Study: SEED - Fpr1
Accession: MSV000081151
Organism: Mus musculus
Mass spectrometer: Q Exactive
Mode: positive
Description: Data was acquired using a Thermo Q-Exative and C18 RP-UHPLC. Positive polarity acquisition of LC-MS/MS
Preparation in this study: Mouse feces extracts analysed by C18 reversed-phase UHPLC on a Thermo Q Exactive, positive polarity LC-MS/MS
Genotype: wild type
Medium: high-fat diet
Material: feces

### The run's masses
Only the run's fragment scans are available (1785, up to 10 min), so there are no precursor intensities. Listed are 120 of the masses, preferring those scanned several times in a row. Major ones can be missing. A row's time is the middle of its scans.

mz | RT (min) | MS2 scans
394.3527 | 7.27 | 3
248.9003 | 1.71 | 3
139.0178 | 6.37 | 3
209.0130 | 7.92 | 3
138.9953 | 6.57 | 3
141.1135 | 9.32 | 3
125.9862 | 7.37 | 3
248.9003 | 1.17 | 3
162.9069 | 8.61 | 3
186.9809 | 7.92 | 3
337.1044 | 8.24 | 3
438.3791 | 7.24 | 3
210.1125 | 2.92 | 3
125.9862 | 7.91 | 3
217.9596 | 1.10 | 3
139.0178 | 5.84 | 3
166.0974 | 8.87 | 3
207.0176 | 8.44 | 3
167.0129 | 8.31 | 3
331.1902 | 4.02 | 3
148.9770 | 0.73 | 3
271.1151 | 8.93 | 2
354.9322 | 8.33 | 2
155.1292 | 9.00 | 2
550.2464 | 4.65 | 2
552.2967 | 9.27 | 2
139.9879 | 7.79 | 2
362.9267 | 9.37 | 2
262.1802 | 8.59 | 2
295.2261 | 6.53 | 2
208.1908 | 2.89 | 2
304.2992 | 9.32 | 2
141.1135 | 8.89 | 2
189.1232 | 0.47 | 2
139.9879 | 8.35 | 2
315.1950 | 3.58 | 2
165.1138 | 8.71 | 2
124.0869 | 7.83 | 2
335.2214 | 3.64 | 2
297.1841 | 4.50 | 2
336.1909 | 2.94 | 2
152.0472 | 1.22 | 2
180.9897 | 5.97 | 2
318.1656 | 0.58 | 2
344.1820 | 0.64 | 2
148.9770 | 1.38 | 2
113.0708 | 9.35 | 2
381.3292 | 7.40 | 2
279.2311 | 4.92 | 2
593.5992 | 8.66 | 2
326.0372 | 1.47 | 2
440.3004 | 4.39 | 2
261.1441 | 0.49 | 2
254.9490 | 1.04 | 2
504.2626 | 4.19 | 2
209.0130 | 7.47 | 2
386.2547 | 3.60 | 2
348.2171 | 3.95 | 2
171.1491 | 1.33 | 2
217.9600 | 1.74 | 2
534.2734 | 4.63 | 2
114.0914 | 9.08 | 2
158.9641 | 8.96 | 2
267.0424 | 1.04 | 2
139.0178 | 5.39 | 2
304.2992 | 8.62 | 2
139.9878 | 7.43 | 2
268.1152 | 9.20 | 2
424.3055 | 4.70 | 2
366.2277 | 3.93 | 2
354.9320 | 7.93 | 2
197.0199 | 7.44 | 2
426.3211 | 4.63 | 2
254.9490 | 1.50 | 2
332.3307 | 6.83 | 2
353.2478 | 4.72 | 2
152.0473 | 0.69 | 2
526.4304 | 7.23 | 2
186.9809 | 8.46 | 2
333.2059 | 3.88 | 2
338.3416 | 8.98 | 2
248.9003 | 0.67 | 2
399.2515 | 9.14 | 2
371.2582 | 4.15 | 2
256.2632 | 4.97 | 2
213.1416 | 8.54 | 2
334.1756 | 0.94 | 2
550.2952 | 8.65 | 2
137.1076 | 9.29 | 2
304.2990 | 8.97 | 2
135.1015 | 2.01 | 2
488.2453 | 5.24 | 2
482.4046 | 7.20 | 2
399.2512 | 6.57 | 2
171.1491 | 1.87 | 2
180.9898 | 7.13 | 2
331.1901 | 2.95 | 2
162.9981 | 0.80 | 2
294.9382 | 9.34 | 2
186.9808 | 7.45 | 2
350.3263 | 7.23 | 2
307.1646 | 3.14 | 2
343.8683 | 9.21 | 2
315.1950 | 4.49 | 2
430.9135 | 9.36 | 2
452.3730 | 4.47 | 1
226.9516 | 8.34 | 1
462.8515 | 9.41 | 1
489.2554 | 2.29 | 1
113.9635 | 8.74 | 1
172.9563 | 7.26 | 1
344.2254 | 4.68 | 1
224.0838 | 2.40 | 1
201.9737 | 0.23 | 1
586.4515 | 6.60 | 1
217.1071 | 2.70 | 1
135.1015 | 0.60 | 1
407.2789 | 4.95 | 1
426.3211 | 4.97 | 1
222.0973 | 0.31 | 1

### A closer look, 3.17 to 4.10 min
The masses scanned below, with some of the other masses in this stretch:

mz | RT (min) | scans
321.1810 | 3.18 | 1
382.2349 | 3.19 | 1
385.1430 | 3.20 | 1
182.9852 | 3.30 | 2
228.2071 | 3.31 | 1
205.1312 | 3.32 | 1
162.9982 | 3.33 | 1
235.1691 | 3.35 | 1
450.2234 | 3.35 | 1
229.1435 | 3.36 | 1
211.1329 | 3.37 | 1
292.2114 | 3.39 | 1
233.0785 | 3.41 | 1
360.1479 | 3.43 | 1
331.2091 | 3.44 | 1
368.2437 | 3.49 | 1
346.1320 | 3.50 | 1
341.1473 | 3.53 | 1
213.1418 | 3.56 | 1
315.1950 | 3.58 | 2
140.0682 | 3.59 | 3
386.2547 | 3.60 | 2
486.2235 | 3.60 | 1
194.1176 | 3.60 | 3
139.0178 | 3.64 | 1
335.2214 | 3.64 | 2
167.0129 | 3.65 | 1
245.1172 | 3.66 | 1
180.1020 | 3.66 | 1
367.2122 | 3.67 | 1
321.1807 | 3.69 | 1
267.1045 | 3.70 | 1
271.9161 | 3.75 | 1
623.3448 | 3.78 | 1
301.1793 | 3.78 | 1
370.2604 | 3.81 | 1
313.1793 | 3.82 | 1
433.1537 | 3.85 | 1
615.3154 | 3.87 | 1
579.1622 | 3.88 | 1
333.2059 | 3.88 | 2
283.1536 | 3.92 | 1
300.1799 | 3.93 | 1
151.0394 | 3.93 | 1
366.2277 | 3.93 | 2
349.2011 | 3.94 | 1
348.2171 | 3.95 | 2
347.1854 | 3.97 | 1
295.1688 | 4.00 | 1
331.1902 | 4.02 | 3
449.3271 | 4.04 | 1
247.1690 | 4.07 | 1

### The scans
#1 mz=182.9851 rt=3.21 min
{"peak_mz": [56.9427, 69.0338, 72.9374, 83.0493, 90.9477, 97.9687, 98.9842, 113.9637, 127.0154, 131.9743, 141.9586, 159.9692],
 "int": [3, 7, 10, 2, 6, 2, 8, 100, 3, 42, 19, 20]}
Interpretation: Reads as inorganic or metal-containing ion.

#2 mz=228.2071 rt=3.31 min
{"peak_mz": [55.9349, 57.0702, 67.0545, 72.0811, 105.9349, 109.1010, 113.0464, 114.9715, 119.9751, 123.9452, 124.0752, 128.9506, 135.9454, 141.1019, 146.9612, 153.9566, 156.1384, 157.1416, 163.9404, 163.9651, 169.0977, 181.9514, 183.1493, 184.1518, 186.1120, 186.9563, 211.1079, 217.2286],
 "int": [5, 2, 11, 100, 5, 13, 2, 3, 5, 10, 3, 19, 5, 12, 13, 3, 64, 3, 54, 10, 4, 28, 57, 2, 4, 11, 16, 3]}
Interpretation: Ion formula probably C12H26N3O+. A better scan would help confirm this.
Annotated peaks: m/z 67.0545 C5H7+; m/z 72.0811 C4H10N+; m/z 109.1010 C8H13+; m/z 141.1019 C7H13N2O+; m/z 156.1384 C9H18NO+; m/z 183.1493 C10H19N2O+

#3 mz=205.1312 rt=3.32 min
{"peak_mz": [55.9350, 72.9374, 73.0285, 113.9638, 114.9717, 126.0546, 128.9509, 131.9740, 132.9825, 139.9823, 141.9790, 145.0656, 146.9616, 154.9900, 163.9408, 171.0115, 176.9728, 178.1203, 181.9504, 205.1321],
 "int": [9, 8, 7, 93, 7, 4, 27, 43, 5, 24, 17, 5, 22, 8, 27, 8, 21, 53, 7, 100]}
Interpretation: Ion formula probably C10H18N2NaO+. Some main peaks are unassigned, so the spectrum may be mixed.

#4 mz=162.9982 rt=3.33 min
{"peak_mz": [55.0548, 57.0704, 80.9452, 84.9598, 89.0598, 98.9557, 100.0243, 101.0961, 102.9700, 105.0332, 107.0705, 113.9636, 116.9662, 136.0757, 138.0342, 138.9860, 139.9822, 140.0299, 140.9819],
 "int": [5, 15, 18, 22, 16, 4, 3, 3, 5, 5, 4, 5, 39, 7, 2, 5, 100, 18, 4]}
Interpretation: Reads as inorganic or metal-containing ion.

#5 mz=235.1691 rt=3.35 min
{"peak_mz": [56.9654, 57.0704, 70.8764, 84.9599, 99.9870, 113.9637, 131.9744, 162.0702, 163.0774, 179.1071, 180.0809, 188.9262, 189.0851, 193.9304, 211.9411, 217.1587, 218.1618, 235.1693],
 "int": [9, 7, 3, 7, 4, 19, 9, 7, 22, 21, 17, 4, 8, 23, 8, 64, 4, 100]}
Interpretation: The ion is C15H23O2+.

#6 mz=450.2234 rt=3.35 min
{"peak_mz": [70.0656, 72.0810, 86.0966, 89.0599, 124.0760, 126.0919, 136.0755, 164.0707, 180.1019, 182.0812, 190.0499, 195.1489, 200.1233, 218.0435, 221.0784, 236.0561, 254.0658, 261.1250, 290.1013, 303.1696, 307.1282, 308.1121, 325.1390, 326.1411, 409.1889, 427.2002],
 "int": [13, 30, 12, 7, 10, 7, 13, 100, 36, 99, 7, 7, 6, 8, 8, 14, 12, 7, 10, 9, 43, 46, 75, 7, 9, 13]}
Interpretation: Ion formula probably C22H32N3O7+.
Annotated peaks: m/z 70.0656 C4H8N+; m/z 72.0810 C4H10N+; m/z 86.0966 C5H12N+; m/z 89.0599 C4H9O2+; m/z 124.0760 C7H10NO+; m/z 126.0919 C7H12NO+; m/z 136.0755 C8H10NO+; m/z 164.0707 C9H10NO2+; m/z 180.1019 C10H14NO2+; m/z 182.0812 C9H12NO3+; m/z 190.0499 C10H8NO3+; m/z 195.1489 C11H19N2O+; m/z 236.0561 C11H10NO5+; m/z 254.0658 C11H12NO6+; m/z 290.1013 C15H16NO5+; m/z 303.1696 C17H23N2O3+; m/z 307.1282 C15H19N2O5+; m/z 308.1121 C15H18NO6+; m/z 325.1390 C15H21N2O6+

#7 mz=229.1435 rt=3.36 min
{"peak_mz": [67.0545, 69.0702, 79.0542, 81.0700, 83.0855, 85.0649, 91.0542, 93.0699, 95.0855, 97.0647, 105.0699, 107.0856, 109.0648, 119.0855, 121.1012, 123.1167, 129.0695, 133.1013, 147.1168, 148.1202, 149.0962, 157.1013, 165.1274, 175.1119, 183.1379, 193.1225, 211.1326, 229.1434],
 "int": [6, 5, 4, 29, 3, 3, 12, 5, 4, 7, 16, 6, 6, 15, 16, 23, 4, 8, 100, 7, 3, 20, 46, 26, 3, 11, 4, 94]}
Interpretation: Lipid FA 12:2;O2 (C12H20O4, [M+H]+), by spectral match. The places of the oxygens and of any double bond are not determined. Compound class: fatty acid.
Annotated peaks: m/z 67.0545 C5H7+; m/z 69.0702 C5H9+; m/z 79.0542 C6H7+; m/z 81.0700 C6H9+; m/z 83.0855 C6H11+; m/z 85.0649 C5H9O+; m/z 91.0542 C7H7+; m/z 93.0699 C7H9+; m/z 95.0855 C7H11+; m/z 97.0647 C6H9O+; m/z 105.0699 C8H9+; m/z 107.0856 C8H11+; m/z 109.0648 C7H9O+; m/z 119.0855 C9H11+; m/z 121.1012 C9H13+; m/z 123.1167 C9H15+; m/z 129.0695 C10H9+; m/z 133.1013 C10H13+; m/z 147.1168 C11H15+; m/z 157.1013 C12H13+; m/z 165.1274 C11H17O+; m/z 175.1119 C12H15O+; m/z 183.1379 C11H19O2+; m/z 193.1225 C12H17O2+; m/z 229.1434 C12H21O4+ (precursor)

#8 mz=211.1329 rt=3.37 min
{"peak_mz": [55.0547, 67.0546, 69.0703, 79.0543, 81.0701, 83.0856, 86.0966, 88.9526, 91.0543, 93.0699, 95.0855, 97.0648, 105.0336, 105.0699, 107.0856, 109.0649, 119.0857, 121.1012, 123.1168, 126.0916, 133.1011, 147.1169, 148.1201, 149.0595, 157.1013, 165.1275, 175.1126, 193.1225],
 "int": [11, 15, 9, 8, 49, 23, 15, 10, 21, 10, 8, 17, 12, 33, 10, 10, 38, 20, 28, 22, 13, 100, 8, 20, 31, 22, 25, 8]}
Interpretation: Comes out with scan 7, and together they fit one molecule, C12H20O4, as [M+H]+ there and [M+H-H2O]+ here. From this scan alone: Losses from the precursor: 2 H2O to 175.1126, CH2O2 to 165.1275, 3 H2O to 157.1013, CH2O2 + H2O to 147.1169. By mass alone: 165.1275 C11H17O+, 147.1169 C11H15+, 133.1011 C10H13+, 123.1168 C9H15+, 121.1012 C9H13+, 119.0857 C9H11+, 109.0649 C7H9O+, 107.0856 C8H11+, 105.0699 C8H9+, 97.0648 C6H9O+, 95.0855 C7H11+, 93.0699 C7H9+, 91.0543 C7H7+, 86.0966 C5H12N+, 83.0856 C6H11+, 81.0701 C6H9+, 79.0543 C6H7+, 69.0703 C5H9+, 67.0546 C5H7+, 55.0547 C4H7+. No formula scored well. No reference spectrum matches.

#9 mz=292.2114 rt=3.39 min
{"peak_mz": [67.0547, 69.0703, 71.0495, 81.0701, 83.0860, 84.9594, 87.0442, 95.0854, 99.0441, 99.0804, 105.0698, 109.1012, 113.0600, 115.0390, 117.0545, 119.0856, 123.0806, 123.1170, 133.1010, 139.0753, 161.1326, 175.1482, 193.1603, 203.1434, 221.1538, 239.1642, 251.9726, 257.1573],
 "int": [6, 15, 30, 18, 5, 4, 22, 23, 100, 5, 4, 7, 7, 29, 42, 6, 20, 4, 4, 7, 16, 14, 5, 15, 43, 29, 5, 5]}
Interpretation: Tentatively the lipid FA 14:1;O3 (C14H26O5, [M+NH4]+).
Annotated peaks: m/z 67.0547 C5H7+; m/z 69.0703 C5H9+; m/z 71.0495 C4H7O+; m/z 81.0701 C6H9+; m/z 83.0860 C6H11+; m/z 87.0442 C4H7O2+; m/z 95.0854 C7H11+; m/z 99.0441 C5H7O2+; m/z 99.0804 C6H11O+; m/z 105.0698 C8H9+; m/z 109.1012 C8H13+; m/z 113.0600 C6H9O2+; m/z 115.0390 C5H7O3+; m/z 117.0545 C5H9O3+; m/z 119.0856 C9H11+; m/z 123.0806 C8H11O+; m/z 123.1170 C9H15+; m/z 133.1010 C10H13+; m/z 139.0753 C8H11O2+; m/z 161.1326 C12H17+; m/z 175.1482 C13H19+; m/z 203.1434 C14H19O+; m/z 221.1538 C14H21O2+; m/z 239.1642 C14H23O3+

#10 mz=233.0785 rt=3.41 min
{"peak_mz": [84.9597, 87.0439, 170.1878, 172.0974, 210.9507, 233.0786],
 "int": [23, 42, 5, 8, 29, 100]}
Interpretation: Ion C11H14NaO4+, likely [M+Na]+ of C11H14O4; structure open.

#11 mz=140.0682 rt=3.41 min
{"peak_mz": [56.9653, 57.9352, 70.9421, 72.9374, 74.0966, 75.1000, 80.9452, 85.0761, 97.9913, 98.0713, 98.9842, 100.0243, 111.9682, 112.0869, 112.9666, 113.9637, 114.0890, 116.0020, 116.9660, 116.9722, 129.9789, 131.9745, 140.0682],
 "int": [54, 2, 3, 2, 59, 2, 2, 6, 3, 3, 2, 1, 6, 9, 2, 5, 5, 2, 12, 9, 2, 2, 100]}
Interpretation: By mass alone: 98.0713 C4H8N3+. No formula scored well. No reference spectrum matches.

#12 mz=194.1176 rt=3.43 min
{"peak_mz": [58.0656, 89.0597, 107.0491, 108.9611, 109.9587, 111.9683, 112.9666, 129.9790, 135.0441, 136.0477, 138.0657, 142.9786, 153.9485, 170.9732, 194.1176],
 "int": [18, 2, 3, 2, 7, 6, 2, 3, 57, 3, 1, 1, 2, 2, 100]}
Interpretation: The ion is C11H16NO2+. A better scan would help confirm this.
Possible structures for C11H16NO2 [M]+ (probability): (4-carboxyphenyl)methyl-trimethylazanium, C[N+](C)(C)Cc1ccc(C(=O)O)cc1 14%; other 86%
Annotated peaks: m/z 58.0656 C3H8N+; m/z 107.0491 C7H7O+; m/z 135.0441 C8H7O2+; m/z 194.1176 C11H16NO2+ (precursor)

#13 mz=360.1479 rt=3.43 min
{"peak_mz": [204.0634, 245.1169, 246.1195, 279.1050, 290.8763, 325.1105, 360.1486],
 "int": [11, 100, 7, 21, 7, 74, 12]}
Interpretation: Ion C16H26NO6S+, likely [M+NH4]+ of C16H22O6S; structure open.
Possible structures for C16H22O6S [M+NH4]+ (probability): C=C1CC(O)C2C(CS(=O)OC)C(=O)OC2C2C(C)C(=O)CC12 15%; CC1CC2OC(=O)C(CS(C)(=O)=O)C2C(O)C2(C)C(=O)C=CC12 7%; C=C1CC(O)C2C(CS(C)(=O)=O)C(=O)OC2C2C(C)C(=O)CC12 7%; other 71%
Annotated peaks: m/z 245.1169 C15H17O3+; m/z 279.1050 C15H19O3S+; m/z 325.1105 C16H21O5S+; m/z 360.1486 C16H26NO6S+ (precursor)

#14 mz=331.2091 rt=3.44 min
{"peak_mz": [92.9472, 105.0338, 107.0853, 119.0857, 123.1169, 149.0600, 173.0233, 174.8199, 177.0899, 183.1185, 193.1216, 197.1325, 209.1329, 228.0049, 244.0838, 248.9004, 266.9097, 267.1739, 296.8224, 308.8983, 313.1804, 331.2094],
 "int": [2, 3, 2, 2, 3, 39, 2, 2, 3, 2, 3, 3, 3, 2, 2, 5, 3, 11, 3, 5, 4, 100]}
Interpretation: The ion is C15H32NaO6+. This ion alone may not settle the call.

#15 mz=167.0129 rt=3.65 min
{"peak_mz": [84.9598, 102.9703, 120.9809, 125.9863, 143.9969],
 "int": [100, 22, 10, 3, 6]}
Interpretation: Reads as inorganic or metal-containing ion.

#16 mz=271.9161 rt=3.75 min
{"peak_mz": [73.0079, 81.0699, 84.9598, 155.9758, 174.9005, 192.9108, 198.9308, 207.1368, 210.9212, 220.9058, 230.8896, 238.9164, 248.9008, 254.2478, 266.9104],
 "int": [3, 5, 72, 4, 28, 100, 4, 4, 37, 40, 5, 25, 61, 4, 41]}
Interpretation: Reads as inorganic or metal-containing ion.

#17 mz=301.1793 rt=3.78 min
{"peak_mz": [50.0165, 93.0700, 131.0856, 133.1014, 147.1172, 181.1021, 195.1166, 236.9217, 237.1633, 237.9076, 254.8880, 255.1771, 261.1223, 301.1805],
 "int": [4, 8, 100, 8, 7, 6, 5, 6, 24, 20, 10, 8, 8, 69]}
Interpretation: Ion formula probably C19H25O3+. Possibly formed in the source.
Annotated peaks: m/z 93.0700 C7H9+; m/z 131.0856 C10H11+; m/z 133.1014 C10H13+; m/z 147.1172 C11H15+; m/z 181.1021 C14H13+; m/z 195.1166 C15H15+; m/z 237.1633 C18H21+; m/z 301.1805 C19H25O3+ (precursor)

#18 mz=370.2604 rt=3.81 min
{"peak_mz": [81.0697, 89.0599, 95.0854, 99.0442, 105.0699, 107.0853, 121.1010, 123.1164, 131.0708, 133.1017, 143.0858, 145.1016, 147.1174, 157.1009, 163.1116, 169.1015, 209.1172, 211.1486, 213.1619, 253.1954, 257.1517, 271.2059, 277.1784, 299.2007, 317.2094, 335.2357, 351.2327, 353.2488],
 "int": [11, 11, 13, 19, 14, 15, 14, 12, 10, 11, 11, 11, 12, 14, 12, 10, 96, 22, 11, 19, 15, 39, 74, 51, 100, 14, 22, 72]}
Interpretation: Ion C20H36NO5+, likely [M+NH4]+ of C20H32O5; structure open.
Annotated peaks: m/z 81.0697 C6H9+; m/z 95.0854 C7H11+; m/z 99.0442 C5H7O2+; m/z 105.0699 C8H9+; m/z 107.0853 C8H11+; m/z 121.1010 C9H13+; m/z 123.1164 C9H15+; m/z 131.0708 C6H11O3+; m/z 133.1017 C10H13+; m/z 143.0858 C11H11+; m/z 145.1016 C11H13+; m/z 147.1174 C11H15+; m/z 157.1009 C12H13+; m/z 163.1116 C11H15O+; m/z 169.1015 C13H13+; m/z 209.1172 C12H17O3+; m/z 253.1954 C19H25+; m/z 271.2059 C19H27O+; m/z 299.2007 C20H27O2+

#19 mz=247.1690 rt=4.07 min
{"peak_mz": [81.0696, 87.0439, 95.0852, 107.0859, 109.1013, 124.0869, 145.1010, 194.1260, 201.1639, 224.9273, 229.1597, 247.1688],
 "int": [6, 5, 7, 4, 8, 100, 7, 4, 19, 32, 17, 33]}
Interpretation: The ion is C16H23O2+. A better scan would help confirm this.

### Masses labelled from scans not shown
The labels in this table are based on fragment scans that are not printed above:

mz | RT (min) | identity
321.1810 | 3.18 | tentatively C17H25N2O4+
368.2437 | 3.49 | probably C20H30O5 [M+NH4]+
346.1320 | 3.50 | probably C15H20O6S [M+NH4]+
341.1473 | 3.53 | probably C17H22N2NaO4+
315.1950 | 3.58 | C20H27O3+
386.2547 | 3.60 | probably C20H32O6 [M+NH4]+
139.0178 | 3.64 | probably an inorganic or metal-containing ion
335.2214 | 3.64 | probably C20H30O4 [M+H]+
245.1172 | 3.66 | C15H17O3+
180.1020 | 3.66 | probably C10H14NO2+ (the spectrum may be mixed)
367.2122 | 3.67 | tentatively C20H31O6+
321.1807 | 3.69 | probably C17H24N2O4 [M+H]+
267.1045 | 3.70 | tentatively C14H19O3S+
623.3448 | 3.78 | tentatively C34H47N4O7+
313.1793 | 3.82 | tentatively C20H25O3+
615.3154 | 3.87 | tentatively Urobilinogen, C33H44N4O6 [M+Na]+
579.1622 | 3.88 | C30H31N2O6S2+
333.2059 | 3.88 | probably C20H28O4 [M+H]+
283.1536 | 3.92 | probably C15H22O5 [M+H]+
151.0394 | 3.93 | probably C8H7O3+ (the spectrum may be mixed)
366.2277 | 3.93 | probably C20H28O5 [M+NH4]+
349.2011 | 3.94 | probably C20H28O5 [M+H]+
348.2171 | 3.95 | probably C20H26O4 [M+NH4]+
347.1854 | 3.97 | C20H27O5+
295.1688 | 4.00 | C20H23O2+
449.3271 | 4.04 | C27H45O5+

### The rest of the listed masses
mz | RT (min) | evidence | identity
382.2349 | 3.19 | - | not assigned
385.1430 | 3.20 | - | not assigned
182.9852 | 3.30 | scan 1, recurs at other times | probably an inorganic or metal-containing ion (perhaps background, or a peak's tail)
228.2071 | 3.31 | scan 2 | tentatively C12H26N3O+
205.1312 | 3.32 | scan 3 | tentatively C10H18N2NaO+ (the spectrum may be mixed)
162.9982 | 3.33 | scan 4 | probably an inorganic or metal-containing ion
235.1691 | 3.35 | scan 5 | probably C15H23O2+
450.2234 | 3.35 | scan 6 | tentatively C22H32N3O7+
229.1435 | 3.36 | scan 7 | putatively FA 12:2;O2, C12H20O4 [M+H]+
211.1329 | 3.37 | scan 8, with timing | probably [M+H-H2O]+ of the molecule that gives 229.1435 (putatively FA 12:2;O2)
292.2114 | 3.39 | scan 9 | tentatively FA 14:1;O3, C14H26O5 [M+NH4]+
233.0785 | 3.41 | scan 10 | probably C11H14O4 [M+Na]+
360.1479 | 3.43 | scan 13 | probably C16H22O6S [M+NH4]+
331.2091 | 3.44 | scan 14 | probably C15H32NaO6+
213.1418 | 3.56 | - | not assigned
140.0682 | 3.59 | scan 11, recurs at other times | not assigned (perhaps background, or a peak's tail)
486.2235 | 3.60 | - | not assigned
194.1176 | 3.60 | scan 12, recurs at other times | probably C11H16NO2+ (perhaps background, or a peak's tail)
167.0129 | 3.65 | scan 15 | probably an inorganic or metal-containing ion
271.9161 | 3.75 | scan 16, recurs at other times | probably an inorganic or metal-containing ion (perhaps background, or a peak's tail)
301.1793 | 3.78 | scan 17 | tentatively C19H25O3+
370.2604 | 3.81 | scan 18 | probably C20H32O5 [M+NH4]+
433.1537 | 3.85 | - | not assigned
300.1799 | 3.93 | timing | probably [M+NH4]+ of the molecule that gives 283.1536 (C15H22O5)
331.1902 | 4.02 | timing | probably [M+H-H2O]+ of the molecule that gives 349.2011 (C20H28O5)
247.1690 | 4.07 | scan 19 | probably C16H23O2+

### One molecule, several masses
- At 3.36 min, 2 masses probably come from one molecule, putatively FA 12:2;O2 (C12H20O4): 229.1435 [M+H]+ and 211.1329 [M+H-H2O]+.
- At 3.92 min, 2 masses probably come from one molecule, C15H22O5: 283.1536 [M+H]+ and 300.1799 [M+NH4]+.
- At 3.94 min, 2 masses probably come from one molecule, C20H28O5: 349.2011 [M+H]+ and 331.1902 [M+H-H2O]+.